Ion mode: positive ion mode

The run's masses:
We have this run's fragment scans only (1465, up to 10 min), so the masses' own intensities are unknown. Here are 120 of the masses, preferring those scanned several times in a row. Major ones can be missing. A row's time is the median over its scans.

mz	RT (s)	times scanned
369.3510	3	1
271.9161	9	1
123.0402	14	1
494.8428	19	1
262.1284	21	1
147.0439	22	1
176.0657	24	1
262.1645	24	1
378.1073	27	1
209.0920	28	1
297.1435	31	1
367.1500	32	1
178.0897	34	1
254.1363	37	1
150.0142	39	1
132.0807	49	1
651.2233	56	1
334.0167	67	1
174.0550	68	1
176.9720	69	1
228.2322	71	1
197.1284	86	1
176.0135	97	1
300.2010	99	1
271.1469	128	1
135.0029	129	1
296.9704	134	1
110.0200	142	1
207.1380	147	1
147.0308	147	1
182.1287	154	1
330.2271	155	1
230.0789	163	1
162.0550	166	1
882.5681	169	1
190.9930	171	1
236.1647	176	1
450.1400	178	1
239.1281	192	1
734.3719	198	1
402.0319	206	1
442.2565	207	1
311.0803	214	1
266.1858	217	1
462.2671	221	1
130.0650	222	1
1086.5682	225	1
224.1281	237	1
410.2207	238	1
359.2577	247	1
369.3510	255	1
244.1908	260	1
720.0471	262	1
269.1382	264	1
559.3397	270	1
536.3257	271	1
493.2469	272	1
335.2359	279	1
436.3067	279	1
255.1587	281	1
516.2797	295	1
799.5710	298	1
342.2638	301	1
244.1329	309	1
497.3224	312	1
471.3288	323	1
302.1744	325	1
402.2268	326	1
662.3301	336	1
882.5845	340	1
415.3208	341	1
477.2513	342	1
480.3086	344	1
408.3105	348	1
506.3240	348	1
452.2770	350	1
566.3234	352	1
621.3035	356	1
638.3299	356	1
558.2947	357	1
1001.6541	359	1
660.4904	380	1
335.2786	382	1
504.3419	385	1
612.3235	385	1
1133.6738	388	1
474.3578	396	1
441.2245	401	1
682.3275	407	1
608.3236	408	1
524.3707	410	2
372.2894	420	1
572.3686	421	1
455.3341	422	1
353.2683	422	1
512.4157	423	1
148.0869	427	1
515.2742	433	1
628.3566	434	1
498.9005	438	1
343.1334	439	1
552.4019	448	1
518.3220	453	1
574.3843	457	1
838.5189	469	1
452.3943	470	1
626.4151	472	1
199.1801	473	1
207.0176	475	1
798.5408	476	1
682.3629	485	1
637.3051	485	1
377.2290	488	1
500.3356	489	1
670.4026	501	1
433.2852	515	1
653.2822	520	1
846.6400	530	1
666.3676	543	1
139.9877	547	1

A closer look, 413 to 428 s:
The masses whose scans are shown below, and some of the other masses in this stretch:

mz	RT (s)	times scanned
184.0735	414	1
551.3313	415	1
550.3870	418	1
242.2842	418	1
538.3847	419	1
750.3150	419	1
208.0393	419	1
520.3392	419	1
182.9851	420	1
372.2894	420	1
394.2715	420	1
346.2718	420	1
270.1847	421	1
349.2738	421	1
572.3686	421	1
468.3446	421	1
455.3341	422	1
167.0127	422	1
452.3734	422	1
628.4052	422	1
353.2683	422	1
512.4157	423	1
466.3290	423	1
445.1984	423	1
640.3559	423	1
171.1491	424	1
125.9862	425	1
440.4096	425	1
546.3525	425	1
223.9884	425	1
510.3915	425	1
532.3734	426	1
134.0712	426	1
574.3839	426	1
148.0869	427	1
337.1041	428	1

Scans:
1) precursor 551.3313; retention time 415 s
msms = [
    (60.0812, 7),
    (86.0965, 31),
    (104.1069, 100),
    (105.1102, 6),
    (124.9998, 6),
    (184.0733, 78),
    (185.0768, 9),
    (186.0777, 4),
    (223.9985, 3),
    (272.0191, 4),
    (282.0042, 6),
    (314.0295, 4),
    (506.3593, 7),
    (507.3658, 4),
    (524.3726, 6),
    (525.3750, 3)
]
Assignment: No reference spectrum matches. No formula scored well. Small ions: 104.1069 C5H14NO+, 86.0965 C5H12N+, 60.0812 C3H10N+. Commonly read as 104.1069 (choline), though other structures fit.

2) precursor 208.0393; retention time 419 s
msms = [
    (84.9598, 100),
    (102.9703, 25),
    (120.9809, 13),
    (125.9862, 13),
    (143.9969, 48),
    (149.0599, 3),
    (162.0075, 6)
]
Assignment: Probably not a sample metabolite as such: calcium adduct ion, CaC7H10N3O2+.

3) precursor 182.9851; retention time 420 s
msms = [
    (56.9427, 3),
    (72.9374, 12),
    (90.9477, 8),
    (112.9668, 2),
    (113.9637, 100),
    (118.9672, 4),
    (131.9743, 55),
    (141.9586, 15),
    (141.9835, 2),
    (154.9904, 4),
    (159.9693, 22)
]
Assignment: Likely inorganic or metal-containing ion.

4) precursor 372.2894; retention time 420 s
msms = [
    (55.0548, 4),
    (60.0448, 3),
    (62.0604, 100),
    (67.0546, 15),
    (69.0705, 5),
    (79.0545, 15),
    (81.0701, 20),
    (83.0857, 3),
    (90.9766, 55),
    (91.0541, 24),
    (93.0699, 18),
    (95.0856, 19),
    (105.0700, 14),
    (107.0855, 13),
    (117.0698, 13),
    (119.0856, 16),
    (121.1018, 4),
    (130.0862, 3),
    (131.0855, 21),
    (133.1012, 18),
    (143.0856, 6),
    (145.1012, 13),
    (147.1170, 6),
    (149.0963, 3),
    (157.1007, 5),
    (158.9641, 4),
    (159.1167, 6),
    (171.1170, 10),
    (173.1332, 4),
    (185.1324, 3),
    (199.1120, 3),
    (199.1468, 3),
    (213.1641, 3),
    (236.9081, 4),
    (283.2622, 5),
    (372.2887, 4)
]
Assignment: Peaks explained: 91.0541 C7H7+, 62.0604 C2H8NO+. N-acylethanolamine; NAE 22:6; C24H37NO2; [M+H]+.

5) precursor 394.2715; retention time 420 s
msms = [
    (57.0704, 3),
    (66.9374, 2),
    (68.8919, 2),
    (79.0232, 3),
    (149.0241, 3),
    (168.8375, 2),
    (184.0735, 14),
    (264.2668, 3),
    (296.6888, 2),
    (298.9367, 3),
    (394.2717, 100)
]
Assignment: Appears at about the same time as scan 4, and the two masses fit one molecule, C24H37NO2, as [M+H]+ there and [M+Na]+ here. From this scan alone: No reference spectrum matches. Tentative formulas, best first: C19H41NO5P+ 0.26. Small ions: 57.0704 C4H9+.

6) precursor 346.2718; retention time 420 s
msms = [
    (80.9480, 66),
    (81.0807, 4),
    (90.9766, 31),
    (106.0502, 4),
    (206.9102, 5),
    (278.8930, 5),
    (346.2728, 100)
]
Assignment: The ion is C20H37NNaO2+. Another ion of the same compound would help confirm this.

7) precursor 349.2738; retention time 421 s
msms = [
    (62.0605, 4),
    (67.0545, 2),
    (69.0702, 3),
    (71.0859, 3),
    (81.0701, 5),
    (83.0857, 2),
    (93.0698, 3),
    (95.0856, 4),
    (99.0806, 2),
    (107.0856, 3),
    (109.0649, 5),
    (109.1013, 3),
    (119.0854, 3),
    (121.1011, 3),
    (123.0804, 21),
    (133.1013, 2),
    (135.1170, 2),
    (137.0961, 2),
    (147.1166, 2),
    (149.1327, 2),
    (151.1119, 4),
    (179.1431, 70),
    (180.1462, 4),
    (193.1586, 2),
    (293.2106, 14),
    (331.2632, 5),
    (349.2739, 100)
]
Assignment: Fragments: 331.2632 C22H35O2+, 293.2106 C18H29O3+, 179.1431 C12H19O+, 123.0804 C8H11O+, 109.0649 C7H9O+, 81.0701 C6H9+. Tentatively 12,15-Epoxy-13,14-dimethyleicosa-10,12,14-trienoic acid, CCCCCc1oc(C=CCCCCCCCCC(=O)O)c(C)c1C or a related isomer (C22H36O3, [M+H]+).

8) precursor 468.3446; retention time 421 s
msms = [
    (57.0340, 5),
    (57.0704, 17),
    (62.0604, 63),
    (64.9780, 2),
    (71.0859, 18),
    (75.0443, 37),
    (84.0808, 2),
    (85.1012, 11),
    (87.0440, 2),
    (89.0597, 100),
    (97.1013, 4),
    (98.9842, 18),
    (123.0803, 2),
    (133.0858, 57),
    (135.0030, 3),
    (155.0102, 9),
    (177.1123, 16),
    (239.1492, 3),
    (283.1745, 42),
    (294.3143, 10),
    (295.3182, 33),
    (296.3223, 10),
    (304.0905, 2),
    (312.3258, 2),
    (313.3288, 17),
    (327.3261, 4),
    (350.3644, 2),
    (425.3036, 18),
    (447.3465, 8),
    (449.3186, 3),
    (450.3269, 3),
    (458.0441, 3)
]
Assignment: Peaks explained: 75.0443 C3H7O2+, 62.0604 C2H8NO+. A weak lead: LPE O-18:0, C23H50NO6P, [M+H]+.

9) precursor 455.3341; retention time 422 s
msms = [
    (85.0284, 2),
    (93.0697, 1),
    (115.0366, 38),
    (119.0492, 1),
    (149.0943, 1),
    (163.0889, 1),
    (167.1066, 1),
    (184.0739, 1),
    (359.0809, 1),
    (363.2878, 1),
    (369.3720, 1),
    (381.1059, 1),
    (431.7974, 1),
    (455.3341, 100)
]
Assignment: Assigned ions: 115.0366 C3H8NaO3+, 85.0284 C4H5O2+. Best ion formula, uncertain: C24H48NaO6+.

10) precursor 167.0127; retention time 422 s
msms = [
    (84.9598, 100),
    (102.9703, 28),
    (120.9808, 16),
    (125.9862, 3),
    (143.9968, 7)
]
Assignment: Likely inorganic or metal-containing ion.

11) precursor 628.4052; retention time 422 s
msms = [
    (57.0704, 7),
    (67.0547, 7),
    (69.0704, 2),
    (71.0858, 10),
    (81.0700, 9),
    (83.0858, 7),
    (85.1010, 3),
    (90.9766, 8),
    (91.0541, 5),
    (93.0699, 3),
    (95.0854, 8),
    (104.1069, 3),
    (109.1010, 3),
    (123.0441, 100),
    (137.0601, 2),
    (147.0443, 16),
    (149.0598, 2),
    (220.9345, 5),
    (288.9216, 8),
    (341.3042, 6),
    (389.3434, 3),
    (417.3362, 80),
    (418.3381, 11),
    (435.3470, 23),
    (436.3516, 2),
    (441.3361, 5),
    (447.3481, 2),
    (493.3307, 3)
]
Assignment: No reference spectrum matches. No formula scored well. Small ions: 123.0441 C7H7O2+, 95.0854 C7H11+, 81.0700 C6H9+, 71.0858 C5H11+, 67.0547 C5H7+.

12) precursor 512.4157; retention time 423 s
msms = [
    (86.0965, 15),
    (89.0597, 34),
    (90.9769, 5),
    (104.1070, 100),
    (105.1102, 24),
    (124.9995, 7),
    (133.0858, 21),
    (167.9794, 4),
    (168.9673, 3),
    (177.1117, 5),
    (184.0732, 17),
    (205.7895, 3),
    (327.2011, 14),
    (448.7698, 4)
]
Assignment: The ion is C26H58NO8+. Likely class: Organooxygen compounds. A better scan would help confirm this.

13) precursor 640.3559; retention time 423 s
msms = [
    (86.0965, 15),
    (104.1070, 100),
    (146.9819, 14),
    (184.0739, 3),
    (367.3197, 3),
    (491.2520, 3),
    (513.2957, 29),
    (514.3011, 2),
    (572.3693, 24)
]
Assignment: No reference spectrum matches. No formula scored well. Small ions: 104.1070 C5H14NO+, 86.0965 C5H12N+. Commonly read as 104.1070 (choline), though other structures fit.

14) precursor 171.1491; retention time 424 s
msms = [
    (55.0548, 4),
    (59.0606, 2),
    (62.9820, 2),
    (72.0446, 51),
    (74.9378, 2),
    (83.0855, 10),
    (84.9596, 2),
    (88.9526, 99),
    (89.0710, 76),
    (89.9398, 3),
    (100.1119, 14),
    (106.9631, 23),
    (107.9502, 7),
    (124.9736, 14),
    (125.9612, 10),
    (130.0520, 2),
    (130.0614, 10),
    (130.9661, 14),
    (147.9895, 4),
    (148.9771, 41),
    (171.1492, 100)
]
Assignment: Assigned ions: 89.0710 C3H9N2O+, 72.0446 C3H6NO+. C9H19N2O+; most likely C9H18N2O as [M+H]+. No structure assigned.

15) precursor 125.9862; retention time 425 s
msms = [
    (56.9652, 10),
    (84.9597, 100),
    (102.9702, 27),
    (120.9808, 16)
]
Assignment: Probably not a sample metabolite as such: calcium adduct ion, CaC3H4NO2+.

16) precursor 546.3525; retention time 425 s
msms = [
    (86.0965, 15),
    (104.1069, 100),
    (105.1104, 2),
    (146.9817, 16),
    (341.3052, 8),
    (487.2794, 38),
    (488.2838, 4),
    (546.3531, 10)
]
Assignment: Peaks explained: 487.2794 C23H45NaO7P+, 341.3052 C21H41O3+, 146.9817 C2H5NaO4P+, 104.1069 C5H14NO+, 86.0965 C5H12N+. C26H54NNaO7P+; most likely C26H54NO7P as [M+Na]+. No structure assigned. Likely class: Glycerophospholipids.

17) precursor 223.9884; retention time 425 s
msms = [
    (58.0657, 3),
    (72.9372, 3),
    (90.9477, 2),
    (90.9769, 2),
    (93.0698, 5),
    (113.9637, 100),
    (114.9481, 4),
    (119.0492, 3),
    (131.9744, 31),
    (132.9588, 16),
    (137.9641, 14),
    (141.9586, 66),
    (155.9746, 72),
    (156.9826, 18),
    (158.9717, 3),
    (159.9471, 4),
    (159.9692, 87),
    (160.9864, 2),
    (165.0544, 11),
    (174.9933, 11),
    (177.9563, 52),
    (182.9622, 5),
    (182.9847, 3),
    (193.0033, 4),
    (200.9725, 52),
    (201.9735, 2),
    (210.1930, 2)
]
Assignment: Likely inorganic or metal-containing ion.

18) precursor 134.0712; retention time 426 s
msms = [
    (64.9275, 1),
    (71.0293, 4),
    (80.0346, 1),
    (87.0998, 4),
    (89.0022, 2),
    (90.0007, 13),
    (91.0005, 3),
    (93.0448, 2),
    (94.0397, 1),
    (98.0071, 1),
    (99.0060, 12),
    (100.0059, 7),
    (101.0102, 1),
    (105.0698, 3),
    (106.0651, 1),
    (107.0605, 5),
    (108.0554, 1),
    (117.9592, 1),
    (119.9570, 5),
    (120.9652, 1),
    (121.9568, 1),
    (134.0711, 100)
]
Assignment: The ion is C7H8N3+. A better scan would help confirm this.

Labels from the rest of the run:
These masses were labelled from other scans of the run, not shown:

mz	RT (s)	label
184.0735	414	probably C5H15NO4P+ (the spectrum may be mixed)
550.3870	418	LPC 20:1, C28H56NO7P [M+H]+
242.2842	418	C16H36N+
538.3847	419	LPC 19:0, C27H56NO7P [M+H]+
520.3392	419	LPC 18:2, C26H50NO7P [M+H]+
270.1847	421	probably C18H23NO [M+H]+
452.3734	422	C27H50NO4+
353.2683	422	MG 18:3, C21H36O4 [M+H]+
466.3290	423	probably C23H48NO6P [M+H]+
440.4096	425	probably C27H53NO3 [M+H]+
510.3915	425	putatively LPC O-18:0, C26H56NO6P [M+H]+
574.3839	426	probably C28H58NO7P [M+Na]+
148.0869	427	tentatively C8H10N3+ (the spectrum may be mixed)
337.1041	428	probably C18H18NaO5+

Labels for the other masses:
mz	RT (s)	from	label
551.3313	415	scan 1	unknown
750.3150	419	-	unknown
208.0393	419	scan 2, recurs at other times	probably a calcium adduct ion (perhaps background, or a peak's tail)
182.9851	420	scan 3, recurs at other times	probably an inorganic or metal-containing ion (perhaps background, or a peak's tail)
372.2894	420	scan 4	NAE 22:6, C24H37NO2 [M+H]+
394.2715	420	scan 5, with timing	probably [M+Na]+ of the molecule that gives 372.2894 (NAE 22:6)
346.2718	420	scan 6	probably C20H37NNaO2+
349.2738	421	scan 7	tentatively 12,15-Epoxy-13,14-dimethyleicosa-10,12,14-trienoic acid or an isomer, C22H36O3 [M+H]+
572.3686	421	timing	probably [M+Na]+ of the molecule that gives 550.3870 (LPC 20:1)
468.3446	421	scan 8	tentatively LPE O-18:0, C23H50NO6P [M+H]+
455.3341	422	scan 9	tentatively C24H48NaO6+
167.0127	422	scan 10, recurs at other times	probably an inorganic or metal-containing ion (perhaps background, or a peak's tail)
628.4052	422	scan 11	unknown
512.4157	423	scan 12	probably C26H58NO8+
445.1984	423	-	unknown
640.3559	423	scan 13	unknown
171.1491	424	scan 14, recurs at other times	probably C9H18N2O [M+H]+ (perhaps background, or a peak's tail)
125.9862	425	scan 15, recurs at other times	probably a calcium adduct ion (perhaps background, or a peak's tail)
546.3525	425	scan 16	probably C26H54NO7P [M+Na]+
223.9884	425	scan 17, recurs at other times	probably an inorganic or metal-containing ion (perhaps background, or a peak's tail)
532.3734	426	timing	probably [M+Na]+ of the molecule that gives 510.3915 (putatively LPC O-18:0)
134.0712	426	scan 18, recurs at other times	probably C7H8N3+ (perhaps background, or a peak's tail)

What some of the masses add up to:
- At 418 s, 2 masses probably come from one molecule, LPC 20:1 (C28H56NO7P): 550.3870 [M+H]+ and 572.3686 [M+Na]+.
- At 420 s, 2 masses probably come from one molecule, NAE 22:6 (C24H37NO2): 372.2894 [M+H]+ and 394.2715 [M+Na]+.
- At 425 s, 2 masses probably come from one molecule, putatively LPC O-18:0 (C26H56NO6P): 510.3915 [M+H]+ and 532.3734 [M+Na]+.